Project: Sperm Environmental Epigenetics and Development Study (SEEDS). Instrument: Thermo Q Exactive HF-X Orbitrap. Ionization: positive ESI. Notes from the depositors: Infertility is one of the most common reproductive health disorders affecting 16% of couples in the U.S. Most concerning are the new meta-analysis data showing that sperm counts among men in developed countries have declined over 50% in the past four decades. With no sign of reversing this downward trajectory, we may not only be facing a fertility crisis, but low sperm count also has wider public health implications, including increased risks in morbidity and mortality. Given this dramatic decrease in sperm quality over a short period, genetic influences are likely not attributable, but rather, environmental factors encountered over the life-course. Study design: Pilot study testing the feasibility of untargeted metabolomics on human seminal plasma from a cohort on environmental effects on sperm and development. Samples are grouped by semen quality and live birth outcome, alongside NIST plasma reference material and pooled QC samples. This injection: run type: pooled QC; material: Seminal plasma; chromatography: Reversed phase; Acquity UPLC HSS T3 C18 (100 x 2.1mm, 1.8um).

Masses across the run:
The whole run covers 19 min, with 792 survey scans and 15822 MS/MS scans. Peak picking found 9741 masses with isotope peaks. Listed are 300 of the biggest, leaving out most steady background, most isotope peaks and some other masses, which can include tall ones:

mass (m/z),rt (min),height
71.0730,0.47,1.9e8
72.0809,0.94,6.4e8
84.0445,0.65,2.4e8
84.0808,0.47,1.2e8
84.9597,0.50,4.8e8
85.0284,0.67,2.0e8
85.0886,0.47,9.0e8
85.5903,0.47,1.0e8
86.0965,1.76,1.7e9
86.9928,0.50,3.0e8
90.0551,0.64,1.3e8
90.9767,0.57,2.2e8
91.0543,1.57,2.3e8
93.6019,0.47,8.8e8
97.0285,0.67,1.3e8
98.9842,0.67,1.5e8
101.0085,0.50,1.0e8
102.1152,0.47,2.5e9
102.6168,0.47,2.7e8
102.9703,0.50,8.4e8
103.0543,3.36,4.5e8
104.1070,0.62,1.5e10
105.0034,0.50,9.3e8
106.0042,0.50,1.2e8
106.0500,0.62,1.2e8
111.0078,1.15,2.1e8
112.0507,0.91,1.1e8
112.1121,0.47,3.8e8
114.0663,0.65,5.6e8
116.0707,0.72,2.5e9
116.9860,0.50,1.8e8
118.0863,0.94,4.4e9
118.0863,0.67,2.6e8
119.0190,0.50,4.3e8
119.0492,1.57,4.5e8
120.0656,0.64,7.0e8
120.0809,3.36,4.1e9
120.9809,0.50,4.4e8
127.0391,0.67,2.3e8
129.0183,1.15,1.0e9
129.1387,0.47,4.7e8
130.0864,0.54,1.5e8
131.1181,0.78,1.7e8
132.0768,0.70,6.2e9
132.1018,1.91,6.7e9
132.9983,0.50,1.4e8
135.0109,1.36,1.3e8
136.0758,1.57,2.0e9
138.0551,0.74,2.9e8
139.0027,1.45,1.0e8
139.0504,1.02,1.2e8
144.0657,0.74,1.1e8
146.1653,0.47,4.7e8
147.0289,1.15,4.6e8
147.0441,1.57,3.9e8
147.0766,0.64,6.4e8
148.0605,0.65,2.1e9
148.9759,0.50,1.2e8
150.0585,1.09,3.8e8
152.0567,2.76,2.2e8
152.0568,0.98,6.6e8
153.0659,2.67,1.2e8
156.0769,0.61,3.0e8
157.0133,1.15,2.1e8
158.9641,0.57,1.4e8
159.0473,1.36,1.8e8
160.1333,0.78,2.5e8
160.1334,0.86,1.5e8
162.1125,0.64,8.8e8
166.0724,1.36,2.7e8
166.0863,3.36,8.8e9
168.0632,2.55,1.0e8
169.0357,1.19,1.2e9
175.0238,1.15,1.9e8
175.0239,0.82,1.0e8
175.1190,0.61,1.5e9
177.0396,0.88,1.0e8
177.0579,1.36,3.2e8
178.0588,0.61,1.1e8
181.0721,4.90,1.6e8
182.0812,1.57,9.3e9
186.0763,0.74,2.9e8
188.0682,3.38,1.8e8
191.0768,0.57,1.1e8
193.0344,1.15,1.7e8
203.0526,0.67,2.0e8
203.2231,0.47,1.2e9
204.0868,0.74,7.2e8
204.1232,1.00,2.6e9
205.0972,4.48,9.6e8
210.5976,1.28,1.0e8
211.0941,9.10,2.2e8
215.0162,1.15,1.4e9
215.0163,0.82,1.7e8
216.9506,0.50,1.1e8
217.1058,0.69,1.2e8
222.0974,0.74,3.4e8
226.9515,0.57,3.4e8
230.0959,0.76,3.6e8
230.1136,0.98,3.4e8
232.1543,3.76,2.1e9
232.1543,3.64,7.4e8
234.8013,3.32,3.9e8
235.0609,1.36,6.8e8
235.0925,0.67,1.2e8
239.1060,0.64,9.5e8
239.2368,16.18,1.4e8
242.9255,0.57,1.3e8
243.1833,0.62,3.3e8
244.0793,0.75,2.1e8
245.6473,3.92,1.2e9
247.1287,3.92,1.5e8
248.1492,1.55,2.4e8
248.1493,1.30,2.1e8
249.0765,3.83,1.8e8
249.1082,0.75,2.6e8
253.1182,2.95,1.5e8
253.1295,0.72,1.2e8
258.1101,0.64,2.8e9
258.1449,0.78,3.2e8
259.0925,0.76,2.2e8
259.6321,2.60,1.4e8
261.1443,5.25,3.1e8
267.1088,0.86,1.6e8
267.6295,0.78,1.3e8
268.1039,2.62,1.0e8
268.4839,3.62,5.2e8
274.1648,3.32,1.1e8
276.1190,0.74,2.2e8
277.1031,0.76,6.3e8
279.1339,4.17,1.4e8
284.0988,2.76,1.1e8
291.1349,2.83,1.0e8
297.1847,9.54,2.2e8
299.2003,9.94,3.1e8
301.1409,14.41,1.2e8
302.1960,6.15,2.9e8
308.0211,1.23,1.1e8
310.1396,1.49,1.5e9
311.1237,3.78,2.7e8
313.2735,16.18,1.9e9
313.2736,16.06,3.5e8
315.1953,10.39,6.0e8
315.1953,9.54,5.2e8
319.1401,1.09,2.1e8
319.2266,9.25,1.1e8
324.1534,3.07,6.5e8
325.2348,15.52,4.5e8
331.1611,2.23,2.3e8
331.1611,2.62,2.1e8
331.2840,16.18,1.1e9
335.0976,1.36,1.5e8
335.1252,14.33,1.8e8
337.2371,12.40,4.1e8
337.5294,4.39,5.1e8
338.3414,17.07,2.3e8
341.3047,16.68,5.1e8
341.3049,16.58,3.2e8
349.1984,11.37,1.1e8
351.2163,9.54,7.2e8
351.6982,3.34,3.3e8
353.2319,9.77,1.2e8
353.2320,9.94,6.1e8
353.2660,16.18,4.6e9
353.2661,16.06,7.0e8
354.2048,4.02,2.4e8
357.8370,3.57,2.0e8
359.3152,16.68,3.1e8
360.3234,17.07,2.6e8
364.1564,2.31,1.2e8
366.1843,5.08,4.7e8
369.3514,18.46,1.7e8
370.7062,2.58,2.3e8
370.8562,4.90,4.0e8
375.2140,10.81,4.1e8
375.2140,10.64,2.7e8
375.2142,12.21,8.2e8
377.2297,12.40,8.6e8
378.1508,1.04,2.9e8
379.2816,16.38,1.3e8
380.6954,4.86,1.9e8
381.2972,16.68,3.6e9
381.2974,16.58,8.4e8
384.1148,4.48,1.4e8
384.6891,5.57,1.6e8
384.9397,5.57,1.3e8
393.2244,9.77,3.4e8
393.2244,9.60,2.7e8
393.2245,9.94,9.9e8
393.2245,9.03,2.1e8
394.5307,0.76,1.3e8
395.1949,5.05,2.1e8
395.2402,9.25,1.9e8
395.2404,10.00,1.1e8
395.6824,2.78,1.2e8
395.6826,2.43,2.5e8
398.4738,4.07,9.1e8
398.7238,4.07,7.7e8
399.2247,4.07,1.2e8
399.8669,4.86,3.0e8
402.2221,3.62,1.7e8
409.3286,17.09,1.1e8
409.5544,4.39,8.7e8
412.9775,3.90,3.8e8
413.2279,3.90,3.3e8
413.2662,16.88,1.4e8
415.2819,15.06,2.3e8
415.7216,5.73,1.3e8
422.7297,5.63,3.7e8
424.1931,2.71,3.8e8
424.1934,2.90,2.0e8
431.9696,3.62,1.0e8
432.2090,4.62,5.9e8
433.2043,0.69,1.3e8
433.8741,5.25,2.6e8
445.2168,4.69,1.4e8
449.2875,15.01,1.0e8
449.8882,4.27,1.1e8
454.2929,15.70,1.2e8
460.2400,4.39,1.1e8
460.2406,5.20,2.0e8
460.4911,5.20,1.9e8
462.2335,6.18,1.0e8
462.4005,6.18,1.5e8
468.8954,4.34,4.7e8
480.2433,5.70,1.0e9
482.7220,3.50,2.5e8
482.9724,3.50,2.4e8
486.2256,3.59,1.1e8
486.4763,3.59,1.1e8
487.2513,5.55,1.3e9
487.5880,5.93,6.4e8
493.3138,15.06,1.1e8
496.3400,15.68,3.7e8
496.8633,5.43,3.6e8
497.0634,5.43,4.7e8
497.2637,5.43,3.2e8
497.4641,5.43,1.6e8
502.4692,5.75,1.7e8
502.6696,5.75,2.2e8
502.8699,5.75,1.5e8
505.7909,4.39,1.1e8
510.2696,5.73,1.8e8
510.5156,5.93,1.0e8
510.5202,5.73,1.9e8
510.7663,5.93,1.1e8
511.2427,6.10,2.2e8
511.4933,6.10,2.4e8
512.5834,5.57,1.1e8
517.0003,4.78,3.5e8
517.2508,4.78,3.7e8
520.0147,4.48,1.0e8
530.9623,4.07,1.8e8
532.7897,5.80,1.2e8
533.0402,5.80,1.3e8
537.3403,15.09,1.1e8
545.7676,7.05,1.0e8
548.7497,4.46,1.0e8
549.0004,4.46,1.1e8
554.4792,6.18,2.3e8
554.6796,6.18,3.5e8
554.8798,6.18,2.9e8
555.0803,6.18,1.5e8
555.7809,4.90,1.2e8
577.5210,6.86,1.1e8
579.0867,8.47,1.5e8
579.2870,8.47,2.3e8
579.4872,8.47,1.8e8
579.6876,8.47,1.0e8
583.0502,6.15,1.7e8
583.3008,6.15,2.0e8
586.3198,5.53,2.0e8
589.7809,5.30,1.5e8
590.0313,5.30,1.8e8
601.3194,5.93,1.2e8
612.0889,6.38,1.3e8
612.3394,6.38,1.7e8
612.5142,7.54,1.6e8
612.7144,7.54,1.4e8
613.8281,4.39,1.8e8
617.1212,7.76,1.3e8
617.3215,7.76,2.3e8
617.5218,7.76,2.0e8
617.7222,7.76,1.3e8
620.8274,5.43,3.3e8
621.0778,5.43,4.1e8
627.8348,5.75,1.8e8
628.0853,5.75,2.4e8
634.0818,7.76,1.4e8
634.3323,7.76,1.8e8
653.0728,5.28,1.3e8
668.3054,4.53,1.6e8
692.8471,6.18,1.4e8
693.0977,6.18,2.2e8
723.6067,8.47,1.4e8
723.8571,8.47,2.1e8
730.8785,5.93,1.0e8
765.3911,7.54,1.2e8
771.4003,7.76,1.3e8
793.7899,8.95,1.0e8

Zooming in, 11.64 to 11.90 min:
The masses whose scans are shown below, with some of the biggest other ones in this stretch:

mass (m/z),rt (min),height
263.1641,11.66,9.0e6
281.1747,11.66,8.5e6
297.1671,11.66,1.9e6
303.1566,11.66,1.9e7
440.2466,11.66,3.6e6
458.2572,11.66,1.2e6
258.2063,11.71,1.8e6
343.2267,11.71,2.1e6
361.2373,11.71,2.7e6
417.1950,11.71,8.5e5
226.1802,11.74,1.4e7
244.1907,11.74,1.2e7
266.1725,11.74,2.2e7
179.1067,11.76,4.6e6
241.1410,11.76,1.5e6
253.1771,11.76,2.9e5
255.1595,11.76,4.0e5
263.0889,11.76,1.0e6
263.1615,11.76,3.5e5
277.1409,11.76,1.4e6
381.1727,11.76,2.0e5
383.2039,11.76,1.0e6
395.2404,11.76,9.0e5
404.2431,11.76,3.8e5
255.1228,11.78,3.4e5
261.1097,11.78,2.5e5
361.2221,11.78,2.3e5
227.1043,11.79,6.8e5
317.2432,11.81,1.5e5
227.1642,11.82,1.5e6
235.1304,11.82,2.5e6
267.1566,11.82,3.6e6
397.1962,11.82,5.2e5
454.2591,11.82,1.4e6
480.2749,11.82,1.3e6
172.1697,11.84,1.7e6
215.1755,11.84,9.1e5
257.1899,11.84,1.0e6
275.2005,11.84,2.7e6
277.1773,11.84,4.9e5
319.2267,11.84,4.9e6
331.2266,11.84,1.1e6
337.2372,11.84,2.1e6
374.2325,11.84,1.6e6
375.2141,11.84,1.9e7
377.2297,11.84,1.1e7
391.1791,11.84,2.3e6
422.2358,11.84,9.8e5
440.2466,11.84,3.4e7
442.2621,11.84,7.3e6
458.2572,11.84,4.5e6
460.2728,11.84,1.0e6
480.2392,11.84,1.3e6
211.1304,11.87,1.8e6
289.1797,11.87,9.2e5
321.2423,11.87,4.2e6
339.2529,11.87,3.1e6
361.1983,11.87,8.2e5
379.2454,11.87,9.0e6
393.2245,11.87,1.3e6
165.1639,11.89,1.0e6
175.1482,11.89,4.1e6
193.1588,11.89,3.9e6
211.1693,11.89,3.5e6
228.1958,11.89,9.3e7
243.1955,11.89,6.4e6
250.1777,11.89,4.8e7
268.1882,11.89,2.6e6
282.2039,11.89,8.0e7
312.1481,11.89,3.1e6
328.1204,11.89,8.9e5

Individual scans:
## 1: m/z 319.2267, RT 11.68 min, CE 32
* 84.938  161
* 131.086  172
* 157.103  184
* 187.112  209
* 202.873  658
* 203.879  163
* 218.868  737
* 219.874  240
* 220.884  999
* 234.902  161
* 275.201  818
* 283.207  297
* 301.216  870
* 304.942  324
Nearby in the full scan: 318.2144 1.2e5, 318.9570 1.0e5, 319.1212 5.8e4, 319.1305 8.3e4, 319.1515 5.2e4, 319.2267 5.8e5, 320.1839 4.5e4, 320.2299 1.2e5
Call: Precursor loses H2O to 301.216, 2 H2O to 283.207. Fragments with one fitting formula: 131.086 C10H11+.

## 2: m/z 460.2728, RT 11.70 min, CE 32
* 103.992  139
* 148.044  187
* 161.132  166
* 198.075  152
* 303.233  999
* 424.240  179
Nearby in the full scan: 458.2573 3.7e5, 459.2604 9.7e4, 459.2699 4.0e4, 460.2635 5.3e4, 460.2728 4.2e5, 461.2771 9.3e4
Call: Ion formula probably C23H42NO6S+. Another ion of the same compound would help confirm this. Estimated probability 0.73.
Fragment ions:
  148.044 C5H10NO2S+
  161.132 C12H17+
  198.075 C9H12NO4+
  303.233 C20H31O2+

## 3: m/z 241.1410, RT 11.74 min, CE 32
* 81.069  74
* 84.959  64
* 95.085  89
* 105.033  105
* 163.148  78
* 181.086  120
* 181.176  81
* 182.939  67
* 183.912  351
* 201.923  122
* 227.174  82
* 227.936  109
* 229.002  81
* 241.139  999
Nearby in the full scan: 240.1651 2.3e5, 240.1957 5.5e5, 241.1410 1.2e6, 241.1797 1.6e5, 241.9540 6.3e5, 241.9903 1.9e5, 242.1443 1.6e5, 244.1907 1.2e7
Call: Fragments with one fitting formula: 95.085 C7H11+.

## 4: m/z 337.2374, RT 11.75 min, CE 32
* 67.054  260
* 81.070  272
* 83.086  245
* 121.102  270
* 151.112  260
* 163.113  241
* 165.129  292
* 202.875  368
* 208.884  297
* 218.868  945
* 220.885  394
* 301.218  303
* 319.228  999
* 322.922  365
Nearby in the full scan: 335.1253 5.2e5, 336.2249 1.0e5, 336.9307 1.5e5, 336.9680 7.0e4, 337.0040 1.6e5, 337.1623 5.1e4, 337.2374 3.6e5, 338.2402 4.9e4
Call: Likely formula C20H32O4 ([M+H]+, ion C20H33O4+). Estimated probability 0.72. The spectrum may be mixed.
Fragment ions:
  67.054 C5H7+
  81.070 C6H9+
  83.086 C6H11+
  121.102 C9H13+
  151.112 C10H15O+ (C10H18O3 lost)
  163.113 C11H15O+ (C9H18O3 lost)
  301.218 C20H29O2+ (2 H2O lost)
  319.228 C20H31O3+ (H2O lost)

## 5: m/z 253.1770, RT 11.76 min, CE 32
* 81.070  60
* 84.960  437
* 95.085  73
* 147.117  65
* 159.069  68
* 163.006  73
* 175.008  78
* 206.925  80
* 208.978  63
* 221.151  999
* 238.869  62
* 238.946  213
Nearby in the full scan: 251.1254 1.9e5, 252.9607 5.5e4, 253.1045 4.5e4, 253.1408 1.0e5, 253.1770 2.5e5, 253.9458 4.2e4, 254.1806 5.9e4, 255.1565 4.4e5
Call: Precursor loses CH4O to 221.151.

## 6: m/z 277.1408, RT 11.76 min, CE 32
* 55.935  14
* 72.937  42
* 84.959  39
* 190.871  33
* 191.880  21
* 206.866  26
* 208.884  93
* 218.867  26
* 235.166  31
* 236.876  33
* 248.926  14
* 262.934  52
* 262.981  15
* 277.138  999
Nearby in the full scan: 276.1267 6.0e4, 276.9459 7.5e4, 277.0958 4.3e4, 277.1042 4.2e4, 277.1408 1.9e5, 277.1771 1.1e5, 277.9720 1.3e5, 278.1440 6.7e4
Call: Reads as inorganic or metal-containing ion. Estimated probability 0.80. The spectrum may be mixed.

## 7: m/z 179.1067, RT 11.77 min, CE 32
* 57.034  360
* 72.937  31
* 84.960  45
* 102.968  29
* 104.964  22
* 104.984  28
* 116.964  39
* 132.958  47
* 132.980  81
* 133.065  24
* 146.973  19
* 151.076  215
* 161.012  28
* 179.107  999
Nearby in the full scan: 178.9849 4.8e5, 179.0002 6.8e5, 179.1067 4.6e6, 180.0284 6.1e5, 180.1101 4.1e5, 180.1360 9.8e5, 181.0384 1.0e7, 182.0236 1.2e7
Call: Likely formula C11H14O2 ([M+H]+, ion C11H15O2+). Estimated probability 0.89.
Structure candidates for C11H14O2 [M+H]+, most likely first:
  1-(4-ethoxyphenyl)propan-1-one, CCOc1ccc(C(=O)CC)cc1 (19%)
  other (81%)
Fragment ions:
  57.034 C3H5O+ (C8H10O lost)
  133.065 C9H9O+ (C2H6O lost)
  151.076 C9H11O2+ (C2H4 lost)
  179.107 C11H15O2+ precursor

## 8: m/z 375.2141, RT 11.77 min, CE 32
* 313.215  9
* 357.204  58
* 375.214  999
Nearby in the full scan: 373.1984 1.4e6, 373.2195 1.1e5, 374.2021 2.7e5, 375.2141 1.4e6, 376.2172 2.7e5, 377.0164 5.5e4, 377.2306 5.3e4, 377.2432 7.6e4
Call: Ion formula probably C20H32NaO5+. Estimated probability 0.78.
Structure candidates for C20H32O5 [M+Na]+, most likely first:
  Prostaglandin E2, CCCCCC(O)C=CC1C(O)CC(=O)C1CC=CCCCC(=O)O (17%)
  PGI2, CCCCCC(O)C=CC1C(O)CC2OC(=CCCCC(=O)O)CC21 (8%)
  other (75%)
Fragment ions:
  313.215 C19H30NaO2+ (CH2O3 lost)
  357.204 C20H30NaO4+ (H2O lost)
  375.214 C20H32NaO5+ precursor

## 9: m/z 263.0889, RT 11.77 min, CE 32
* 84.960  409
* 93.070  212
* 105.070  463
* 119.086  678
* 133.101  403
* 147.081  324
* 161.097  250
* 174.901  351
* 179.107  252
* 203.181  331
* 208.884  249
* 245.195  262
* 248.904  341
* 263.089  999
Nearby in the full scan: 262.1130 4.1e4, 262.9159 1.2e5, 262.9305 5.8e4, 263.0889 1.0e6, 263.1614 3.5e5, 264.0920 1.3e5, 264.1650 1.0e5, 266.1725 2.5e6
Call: Likely formula C12H16O5 ([M+Na]+, ion C12H16NaO5+). A better scan would help confirm this. Estimated probability 0.88.
Structure candidates for C12H16O5 [M+Na]+, most likely first:
  CMPF, CCCc1oc(CCC(=O)O)c(C(=O)O)c1C (21%)
  2-carboxyethyl-5-furanpentanoic acid, O=C(O)CCCCc1ccc(CCC(=O)O)o1 (5%)
  CCCC1CC2=C(C(=O)O1)C(O)C(O)CC2=O (3%)
  other (71%)
Fragment ions:
  93.070 C7H9+ (C5H7NaO5 lost)
  105.070 C8H9+ (C4H7NaO5 lost)
  119.086 C9H11+ (C3H5NaO5 lost)
  133.101 C10H13+ (C2H3NaO5 lost)
  147.081 C10H11O+ (C2H5NaO4 lost)
  161.097 C11H13O+ (CH3NaO4 lost)
  179.107 C11H15O2+ (CHNaO3 lost)
  263.089 C12H16NaO5+ precursor

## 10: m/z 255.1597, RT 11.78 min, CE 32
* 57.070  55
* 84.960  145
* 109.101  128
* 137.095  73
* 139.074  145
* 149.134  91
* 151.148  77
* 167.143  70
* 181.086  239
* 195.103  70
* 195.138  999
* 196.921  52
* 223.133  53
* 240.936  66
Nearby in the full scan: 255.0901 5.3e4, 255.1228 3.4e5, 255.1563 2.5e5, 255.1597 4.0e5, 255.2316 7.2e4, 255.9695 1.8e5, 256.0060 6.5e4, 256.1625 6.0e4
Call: Likely formula C14H22O4 ([M+H]+, ion C14H23O4+). A better scan would help confirm this. Estimated probability 0.71. The spectrum may be mixed.
Fragment ions:
  57.070 C4H9+ (C10H14O4 lost)
  109.101 C8H13+ (C6H10O4 lost)
  151.148 C11H19+ (C3H4O4 lost)
  167.143 C11H19O+ (C3H4O3 lost)
  181.086 C10H13O3+ (C4H10O lost)
  195.138 C12H19O2+ (C2H4O2 lost)
  223.133 C13H19O3+ (CH4O lost)

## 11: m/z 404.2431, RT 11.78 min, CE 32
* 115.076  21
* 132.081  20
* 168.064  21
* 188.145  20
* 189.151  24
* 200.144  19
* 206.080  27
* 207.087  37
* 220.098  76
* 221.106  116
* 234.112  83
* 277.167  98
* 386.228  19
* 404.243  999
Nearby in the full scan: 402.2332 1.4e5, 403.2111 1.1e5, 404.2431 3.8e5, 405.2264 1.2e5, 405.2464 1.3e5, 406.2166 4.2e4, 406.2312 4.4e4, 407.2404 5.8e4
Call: Likely formula C23H33NO5 ([M+H]+, ion C23H34NO5+). Estimated probability 0.72.
Fragment ions:
  115.076 C6H11O2+
  132.081 C9H10N+
  189.151 C13H19N+•
  200.144 C14H18N+
  221.106 C12H15NO3+•
  234.112 C13H16NO3+ (C10H18O2 lost)
  277.167 C16H23NO3+•
  404.243 C23H34NO5+ precursor

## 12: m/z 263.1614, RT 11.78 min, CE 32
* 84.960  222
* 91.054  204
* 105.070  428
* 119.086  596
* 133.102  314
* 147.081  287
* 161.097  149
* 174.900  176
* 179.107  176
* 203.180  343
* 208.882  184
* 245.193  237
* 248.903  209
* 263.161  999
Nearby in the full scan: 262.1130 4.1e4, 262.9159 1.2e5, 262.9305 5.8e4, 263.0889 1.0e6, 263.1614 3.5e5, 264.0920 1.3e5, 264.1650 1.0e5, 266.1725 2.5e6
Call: Ion formula C14H24NaO3+; adduct and structure open. Another ion of the same compound would help confirm this. Estimated probability 0.98.
Fragment ions:
  91.054 C7H7+
  105.070 C8H9+
  119.086 C9H11+
  133.102 C10H13+
  161.097 C11H13O+
  179.107 C11H15O2+
  263.161 C14H24NaO3+ precursor

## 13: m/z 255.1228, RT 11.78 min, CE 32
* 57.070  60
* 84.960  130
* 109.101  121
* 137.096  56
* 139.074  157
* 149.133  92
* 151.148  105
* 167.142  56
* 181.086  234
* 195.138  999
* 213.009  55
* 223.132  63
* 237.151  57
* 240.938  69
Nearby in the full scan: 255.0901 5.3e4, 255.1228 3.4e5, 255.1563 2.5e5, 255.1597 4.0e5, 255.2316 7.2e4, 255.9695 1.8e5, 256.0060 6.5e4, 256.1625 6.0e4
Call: Likely formula C13H18O5 ([M+H]+, ion C13H19O5+). A better scan would help confirm this. Estimated probability 0.90. The spectrum may be mixed.
Fragment ions:
  57.070 C4H9+ (C9H10O5 lost)
  109.101 C8H13+ (C5H6O5 lost)
  137.096 C9H13O+ (C4H6O4 lost)
  149.133 C11H17+ (C2H2O5 lost)
  167.142 C11H19O+ (C2O4 lost)
  181.086 C10H13O3+ (C3H6O2 lost)

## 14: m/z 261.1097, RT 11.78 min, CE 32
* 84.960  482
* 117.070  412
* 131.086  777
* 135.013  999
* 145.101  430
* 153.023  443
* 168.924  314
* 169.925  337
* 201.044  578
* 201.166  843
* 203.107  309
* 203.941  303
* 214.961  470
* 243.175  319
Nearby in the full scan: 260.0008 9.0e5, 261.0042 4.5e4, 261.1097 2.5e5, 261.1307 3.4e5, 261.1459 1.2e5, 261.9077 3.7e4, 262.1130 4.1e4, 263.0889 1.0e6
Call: Ion formula probably C13H18NaO4+. The call may need more than this one scan. The spectrum may be mixed.

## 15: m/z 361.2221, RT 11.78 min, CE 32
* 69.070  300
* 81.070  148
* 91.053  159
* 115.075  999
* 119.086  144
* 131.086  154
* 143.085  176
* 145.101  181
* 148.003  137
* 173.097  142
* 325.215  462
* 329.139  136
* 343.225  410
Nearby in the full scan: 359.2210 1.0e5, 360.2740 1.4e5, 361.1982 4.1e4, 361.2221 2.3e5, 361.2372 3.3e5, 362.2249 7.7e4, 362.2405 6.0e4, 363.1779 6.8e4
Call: Fragments with one fitting formula: 145.101 C11H13+, 143.085 C11H11+, 131.086 C10H11+, 119.086 C9H11+, 115.075 C6H11O2+, 81.070 C6H9+, 69.070 C5H9+. The spectrum may be mixed.

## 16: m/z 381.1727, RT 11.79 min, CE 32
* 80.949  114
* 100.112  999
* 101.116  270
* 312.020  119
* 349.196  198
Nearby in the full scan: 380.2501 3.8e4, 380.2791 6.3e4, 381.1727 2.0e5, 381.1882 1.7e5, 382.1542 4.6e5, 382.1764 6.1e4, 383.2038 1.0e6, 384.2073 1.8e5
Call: Ion formula probably C23H26ClN2O+. Estimated probability 0.54.
Structure candidates for C23H25ClN2O [M+H]+, most likely first:
  Opaganib, O=C(NCc1ccncc1)C12CC3CC(C1)CC(c1ccc(Cl)cc1)(C3)C2 (28%)
  other (72%)
Fragment ions:
  100.112 C6H14N+

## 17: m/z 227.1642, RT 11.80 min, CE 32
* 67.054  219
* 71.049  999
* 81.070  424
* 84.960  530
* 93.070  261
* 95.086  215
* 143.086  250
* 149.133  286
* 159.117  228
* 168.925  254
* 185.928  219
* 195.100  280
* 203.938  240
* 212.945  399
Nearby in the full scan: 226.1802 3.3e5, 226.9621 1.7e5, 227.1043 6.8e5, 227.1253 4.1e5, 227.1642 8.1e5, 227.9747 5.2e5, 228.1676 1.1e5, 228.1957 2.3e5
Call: Likely formula C13H22O3 ([M+H]+, ion C13H23O3+). Estimated probability 0.83. The spectrum may be mixed.
Fragment ions:
  67.054 C5H7+ (C8H16O3 lost)
  71.049 C4H7O+ (C9H16O2 lost)
  81.070 C6H9+ (C7H14O3 lost)
  93.070 C7H9+ (C6H14O3 lost)
  95.086 C7H11+ (C6H12O3 lost)
  143.086 C11H11+
  149.133 C11H17+ (C2H6O3 lost)
  159.117 C12H15+

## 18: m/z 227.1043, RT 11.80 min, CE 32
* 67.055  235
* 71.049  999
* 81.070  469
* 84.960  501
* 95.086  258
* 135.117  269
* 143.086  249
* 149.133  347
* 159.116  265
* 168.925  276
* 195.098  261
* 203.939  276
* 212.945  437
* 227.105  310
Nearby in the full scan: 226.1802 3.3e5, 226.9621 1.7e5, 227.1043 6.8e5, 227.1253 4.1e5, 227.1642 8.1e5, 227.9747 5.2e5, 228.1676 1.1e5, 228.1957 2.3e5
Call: Fragments with one fitting formula: 143.086 C11H11+, 135.117 C10H15+, 95.086 C7H11+, 81.070 C6H9+, 71.049 C4H7O+, 67.055 C5H7+. The spectrum may be mixed.

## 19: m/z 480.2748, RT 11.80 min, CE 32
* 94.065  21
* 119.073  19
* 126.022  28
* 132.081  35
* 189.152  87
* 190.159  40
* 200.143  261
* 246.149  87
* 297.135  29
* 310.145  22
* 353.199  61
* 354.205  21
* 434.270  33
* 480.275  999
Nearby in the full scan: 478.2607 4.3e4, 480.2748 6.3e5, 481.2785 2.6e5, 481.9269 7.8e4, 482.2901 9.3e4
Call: Likely formula C29H37NO5 ([M+H]+, ion C29H38NO5+). Estimated probability 0.74.
Fragment ions:
  94.065 C6H8N+
  132.081 C9H10N+
  189.152 C13H19N+•
  190.159 C13H20N+
  200.143 C14H18N+
  246.149 C15H20NO2+
  310.145 C19H20NO3+ (C10H18O2 lost)
  353.199 C22H27NO3+•
  434.270 C28H36NO3+ (CH2O2 lost)
  480.275 C29H38NO5+ precursor

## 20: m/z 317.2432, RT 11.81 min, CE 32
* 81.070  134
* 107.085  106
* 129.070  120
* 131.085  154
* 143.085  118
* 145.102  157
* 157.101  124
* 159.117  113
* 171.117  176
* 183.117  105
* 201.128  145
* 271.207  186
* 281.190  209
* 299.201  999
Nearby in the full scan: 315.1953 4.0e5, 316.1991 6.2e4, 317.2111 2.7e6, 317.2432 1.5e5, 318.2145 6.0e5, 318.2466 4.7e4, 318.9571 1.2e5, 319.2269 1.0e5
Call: Ion formula probably C16H33N2O4+. A better scan would help confirm this. The spectrum may be mixed.

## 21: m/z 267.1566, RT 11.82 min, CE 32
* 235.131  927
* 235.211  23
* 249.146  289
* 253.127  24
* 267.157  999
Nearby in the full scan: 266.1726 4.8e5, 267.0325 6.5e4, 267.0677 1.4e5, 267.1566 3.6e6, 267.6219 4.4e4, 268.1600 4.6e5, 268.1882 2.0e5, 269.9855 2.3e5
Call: Likely formula C13H24O4 ([M+Na]+, ion C13H24NaO4+). A better scan would help confirm this. Estimated probability 0.79.
Structure candidates for C13H24O4 [M+Na]+, most likely first:
  Brassylic acid, O=C(O)CCCCCCCCCCCC(=O)O (12%)
  other (88%)
Fragment ions:
  235.131 C12H20NaO3+ (CH4O lost)
  249.146 C13H22NaO3+ (H2O lost)
  267.157 C13H24NaO4+ precursor

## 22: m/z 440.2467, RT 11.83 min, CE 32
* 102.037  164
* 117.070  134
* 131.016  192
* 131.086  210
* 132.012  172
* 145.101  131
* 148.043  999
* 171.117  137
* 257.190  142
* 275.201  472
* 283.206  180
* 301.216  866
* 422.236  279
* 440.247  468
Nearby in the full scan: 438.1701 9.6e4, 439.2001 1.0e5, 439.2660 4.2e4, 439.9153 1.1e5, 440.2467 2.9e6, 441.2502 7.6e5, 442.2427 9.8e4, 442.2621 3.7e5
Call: Ion formula C23H38NO5S+; adduct and structure open. Estimated probability 0.99.
Fragment ions:
  102.037 C4H8NS+
  117.070 C9H9+
  131.016 C5H7O2S+
  131.086 C10H11+
  132.012 C4H6NO2S+
  145.101 C11H13+
  148.043 C5H10NO2S+
  171.117 C13H15+
  257.190 C18H25O+ (C5H13NO4S lost)
  275.201 C18H27O2+ (C5H11NO3S lost)
  283.206 C20H27O+
  301.216 C20H29O2+ (C3H9NO3S lost)
  422.236 C23H36NO4S+ (H2O lost)
  440.247 C23H38NO5S+ precursor

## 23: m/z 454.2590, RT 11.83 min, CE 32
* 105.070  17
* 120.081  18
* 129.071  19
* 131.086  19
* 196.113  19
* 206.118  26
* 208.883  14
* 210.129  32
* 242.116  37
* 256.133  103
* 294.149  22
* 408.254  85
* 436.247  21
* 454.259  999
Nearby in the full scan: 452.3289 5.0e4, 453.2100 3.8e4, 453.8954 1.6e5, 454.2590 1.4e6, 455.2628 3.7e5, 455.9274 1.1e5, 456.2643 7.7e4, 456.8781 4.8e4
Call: Ion formula C27H36NO5+; adduct and structure open. Estimated probability 0.99.
Fragment ions:
  105.070 C8H9+
  120.081 C8H10N+
  129.071 C10H9+
  131.086 C10H11+
  196.113 C14H14N+
  206.118 C12H16NO2+
  256.133 C16H18NO2+ (C11H18O3 lost)
  294.149 C19H20NO2+ (C8H16O3 lost)
  408.254 C26H34NO3+ (CH2O2 lost)
  436.247 C27H34NO4+ (H2O lost)
  454.259 C27H36NO5+ precursor

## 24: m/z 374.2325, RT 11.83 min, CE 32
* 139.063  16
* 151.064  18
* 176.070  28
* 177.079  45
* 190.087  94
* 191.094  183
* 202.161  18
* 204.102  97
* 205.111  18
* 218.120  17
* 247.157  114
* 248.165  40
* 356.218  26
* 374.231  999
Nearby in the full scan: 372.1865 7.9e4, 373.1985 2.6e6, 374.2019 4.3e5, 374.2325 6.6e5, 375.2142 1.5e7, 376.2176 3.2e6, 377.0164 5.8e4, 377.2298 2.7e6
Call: Ion formula probably C22H32NO4+. Estimated probability 0.73.
Fragment ions:
  176.070 C10H10NO2+ (C12H22O2 lost)
  177.079 C10H11NO2+•
  190.087 C11H12NO2+ (C11H20O2 lost)
  191.094 C11H13NO2+•
  204.102 C12H14NO2+ (C10H18O2 lost)
  247.157 C15H21NO2+•
  248.165 C15H22NO2+ (C7H10O2 lost)
  374.231 C22H32NO4+ precursor

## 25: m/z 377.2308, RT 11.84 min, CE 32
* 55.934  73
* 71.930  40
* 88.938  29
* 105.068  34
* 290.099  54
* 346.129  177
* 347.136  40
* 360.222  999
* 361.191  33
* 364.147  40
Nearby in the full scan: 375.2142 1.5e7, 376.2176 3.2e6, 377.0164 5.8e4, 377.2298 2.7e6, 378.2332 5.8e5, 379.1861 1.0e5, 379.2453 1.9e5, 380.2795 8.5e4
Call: Ion formula C20H34NaO5+; adduct and structure open. A better scan would help confirm this. Much of the strong signal is not assigned to this ion.

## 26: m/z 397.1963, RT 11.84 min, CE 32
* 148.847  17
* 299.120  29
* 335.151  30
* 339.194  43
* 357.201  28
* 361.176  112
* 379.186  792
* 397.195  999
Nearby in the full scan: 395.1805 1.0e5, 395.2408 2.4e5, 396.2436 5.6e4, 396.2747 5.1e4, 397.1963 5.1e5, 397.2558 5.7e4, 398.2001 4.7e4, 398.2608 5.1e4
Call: Precursor loses H2O to 379.186, 2 H2O to 361.176.

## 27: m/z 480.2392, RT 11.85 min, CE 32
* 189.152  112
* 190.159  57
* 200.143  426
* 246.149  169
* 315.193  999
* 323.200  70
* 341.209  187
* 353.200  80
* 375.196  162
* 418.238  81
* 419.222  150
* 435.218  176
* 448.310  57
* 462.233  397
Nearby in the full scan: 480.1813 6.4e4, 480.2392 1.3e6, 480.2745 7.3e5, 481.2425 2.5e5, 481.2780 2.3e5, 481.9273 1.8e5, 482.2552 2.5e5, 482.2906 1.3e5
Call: Likely formula C23H39NO6S ([M+Na]+, ion C23H39NNaO6S+). Estimated probability 0.96.
Fragment ions:
  189.152 C13H19N+•
  190.159 C13H20N+
  200.143 C14H18N+
  246.149 C15H20NO2+
  315.193 C18H28NaO3+ (C5H11NO3S lost)
  341.209 C20H30NaO3+ (C3H9NO3S lost)
  353.200 C16H33O6S+ (C7H6NNa lost)
  375.196 C20H32NaO3S+ (C3H7NO3 lost)
  418.238 C22H37NNaO3S+ (CH2O3 lost)
  419.222 C22H36NaO4S+ (CH3NO2 lost)
  435.218 C22H36NaO5S+ (CH3NO lost)

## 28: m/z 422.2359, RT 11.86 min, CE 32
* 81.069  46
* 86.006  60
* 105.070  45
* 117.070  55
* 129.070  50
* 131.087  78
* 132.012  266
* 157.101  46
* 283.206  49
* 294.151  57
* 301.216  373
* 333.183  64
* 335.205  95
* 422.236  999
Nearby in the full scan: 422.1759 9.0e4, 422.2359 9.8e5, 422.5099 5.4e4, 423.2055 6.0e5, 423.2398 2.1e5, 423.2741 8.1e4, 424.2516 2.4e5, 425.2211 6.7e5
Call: Comes out with scan 22, which has this ion among its fragments, so it may be a piece formed before the scan. Without that clue: Ion formula probably C23H36NO4S+. Estimated probability 0.90.
Fragment ions:
  81.069 C6H9+
  86.006 C3H4NS+
  105.070 C8H9+
  117.070 C9H9+
  129.070 C10H9+
  131.087 C10H11+
  132.012 C4H6NO2S+
  157.101 C12H13+
  283.206 C20H27O+ (C3H9NO3S lost)
  294.151 C16H24NO2S+ (C7H12O2 lost)
  301.216 C20H29O2+ (C3H7NO2S lost)
  335.205 C20H31O2S+ (C3H5NO2 lost)
  422.236 C23H36NO4S+ precursor

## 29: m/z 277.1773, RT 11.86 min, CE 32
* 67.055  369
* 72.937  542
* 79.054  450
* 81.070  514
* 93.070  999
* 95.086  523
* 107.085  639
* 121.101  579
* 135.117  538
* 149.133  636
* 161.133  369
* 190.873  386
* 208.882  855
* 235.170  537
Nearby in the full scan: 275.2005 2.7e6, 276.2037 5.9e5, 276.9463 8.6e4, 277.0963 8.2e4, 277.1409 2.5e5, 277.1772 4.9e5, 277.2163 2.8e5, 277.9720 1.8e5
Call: Reads as inorganic or metal-containing ion. A better scan would help confirm this. Estimated probability 0.78. The spectrum may be mixed.

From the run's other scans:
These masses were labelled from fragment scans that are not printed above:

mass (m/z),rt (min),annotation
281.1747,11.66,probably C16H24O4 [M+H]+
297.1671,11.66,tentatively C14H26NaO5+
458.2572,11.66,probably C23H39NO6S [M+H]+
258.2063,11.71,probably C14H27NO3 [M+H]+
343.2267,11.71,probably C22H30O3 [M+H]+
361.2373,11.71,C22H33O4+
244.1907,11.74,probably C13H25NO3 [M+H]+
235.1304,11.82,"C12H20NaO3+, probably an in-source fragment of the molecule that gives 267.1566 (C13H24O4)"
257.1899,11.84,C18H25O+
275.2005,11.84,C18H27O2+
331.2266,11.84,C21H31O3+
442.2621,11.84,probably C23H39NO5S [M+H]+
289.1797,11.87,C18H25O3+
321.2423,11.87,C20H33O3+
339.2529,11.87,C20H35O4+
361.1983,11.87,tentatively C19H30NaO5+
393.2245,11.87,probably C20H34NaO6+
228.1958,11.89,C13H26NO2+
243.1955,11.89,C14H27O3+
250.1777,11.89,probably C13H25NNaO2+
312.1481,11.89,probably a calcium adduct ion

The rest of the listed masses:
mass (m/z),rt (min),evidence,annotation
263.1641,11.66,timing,probably [M+H-H2O]+ of the molecule that gives 281.1747 (C16H24O4)
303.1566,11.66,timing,probably [M+Na]+ of the molecule that gives 281.1747 (C16H24O4)
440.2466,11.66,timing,probably [M+H-H2O]+ of the molecule that gives 458.2572 (C23H39NO6S)
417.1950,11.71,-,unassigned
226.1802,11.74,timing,probably [M+H-H2O]+ of the molecule that gives 244.1907 (C13H25NO3)
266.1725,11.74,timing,probably [M+Na]+ of the molecule that gives 244.1907 (C13H25NO3)
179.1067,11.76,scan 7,probably C11H14O2 [M+H]+
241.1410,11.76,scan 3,unassigned
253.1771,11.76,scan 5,unassigned
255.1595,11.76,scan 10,probably C14H22O4 [M+H]+ (the spectrum may be mixed)
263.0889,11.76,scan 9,probably C12H16O5 [M+Na]+
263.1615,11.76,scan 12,probably C14H24NaO3+
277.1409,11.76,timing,probably [M+Na]+ of the molecule that gives 255.1595 (C14H22O4)
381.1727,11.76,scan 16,tentatively C23H26ClN2O+
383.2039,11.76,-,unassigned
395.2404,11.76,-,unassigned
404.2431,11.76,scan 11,probably C23H33NO5 [M+H]+
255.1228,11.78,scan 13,probably C13H18O5 [M+H]+ (the spectrum may be mixed)
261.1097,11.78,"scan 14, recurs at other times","tentatively C13H18NaO4+ (the spectrum may be mixed) (perhaps background, or a peak's tail)"
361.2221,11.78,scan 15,unassigned
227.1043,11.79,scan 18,unassigned
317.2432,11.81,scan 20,tentatively C16H33N2O4+ (the spectrum may be mixed)
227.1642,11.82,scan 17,probably C13H22O3 [M+H]+ (the spectrum may be mixed)
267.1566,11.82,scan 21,probably C13H24O4 [M+Na]+
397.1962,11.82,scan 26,unassigned
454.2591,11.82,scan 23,C27H36NO5+
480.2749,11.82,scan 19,probably C29H37NO5 [M+H]+
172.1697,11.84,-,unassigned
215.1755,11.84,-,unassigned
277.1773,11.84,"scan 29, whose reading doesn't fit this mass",unassigned
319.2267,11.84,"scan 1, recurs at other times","unassigned (perhaps background, or a peak's tail)"
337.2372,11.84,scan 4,probably C20H32O4 [M+H]+ (the spectrum may be mixed)
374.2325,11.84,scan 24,tentatively C22H32NO4+
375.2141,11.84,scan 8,tentatively C20H32NaO5+
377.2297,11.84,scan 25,probably C20H34NaO5+ (the spectrum may be mixed)
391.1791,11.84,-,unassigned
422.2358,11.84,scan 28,tentatively C23H36NO4S+
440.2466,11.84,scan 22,C23H38NO5S+
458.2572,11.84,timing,probably [M+H]+ of the molecule that gives 480.2392 (C23H39NO6S)
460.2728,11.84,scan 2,tentatively C23H42NO6S+
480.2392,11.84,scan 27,probably C23H39NO6S [M+Na]+
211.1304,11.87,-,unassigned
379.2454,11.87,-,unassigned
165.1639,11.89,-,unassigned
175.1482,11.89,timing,probably [M+H-2H2O]+ of the molecule that gives 228.1958 (C13H22O2)
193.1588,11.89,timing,probably [M+H-H2O]+ of the molecule that gives 228.1958 (C13H22O2)
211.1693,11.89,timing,probably [M+H]+ of the molecule that gives 228.1958 (C13H22O2)
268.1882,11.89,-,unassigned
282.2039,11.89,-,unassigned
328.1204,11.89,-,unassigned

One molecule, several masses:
- At 11.66 min, 3 masses probably come from one molecule, C16H24O4: 281.1747 [M+H]+, 303.1566 [M+Na]+ and 263.1641 [M+H-H2O]+.
- At 11.66 min, 2 masses probably come from one molecule, C23H39NO6S: 458.2572 [M+H]+ and 440.2466 [M+H-H2O]+.
- At 11.74 min, 3 masses probably come from one molecule, C13H25NO3: 244.1907 [M+H]+, 266.1725 [M+Na]+ and 226.1802 [M+H-H2O]+.
- At 11.76 min, 2 masses probably come from one molecule, C14H22O4: 255.1595 [M+H]+ and 277.1409 [M+Na]+.
- At 11.82 min, 2 masses probably come from one molecule, C13H24O4: 267.1566 [M+Na]+ and 235.1304 fragment.
- At 11.84 min, 2 masses probably come from one molecule, C23H39NO6S: 480.2392 [M+Na]+ and 458.2572 [M+H]+.
- At 11.89 min, 4 masses probably come from one molecule, C13H22O2: 228.1958 [M+NH4]+, 211.1693 [M+H]+, 193.1588 [M+H-H2O]+ and 175.1482 [M+H-2H2O]+.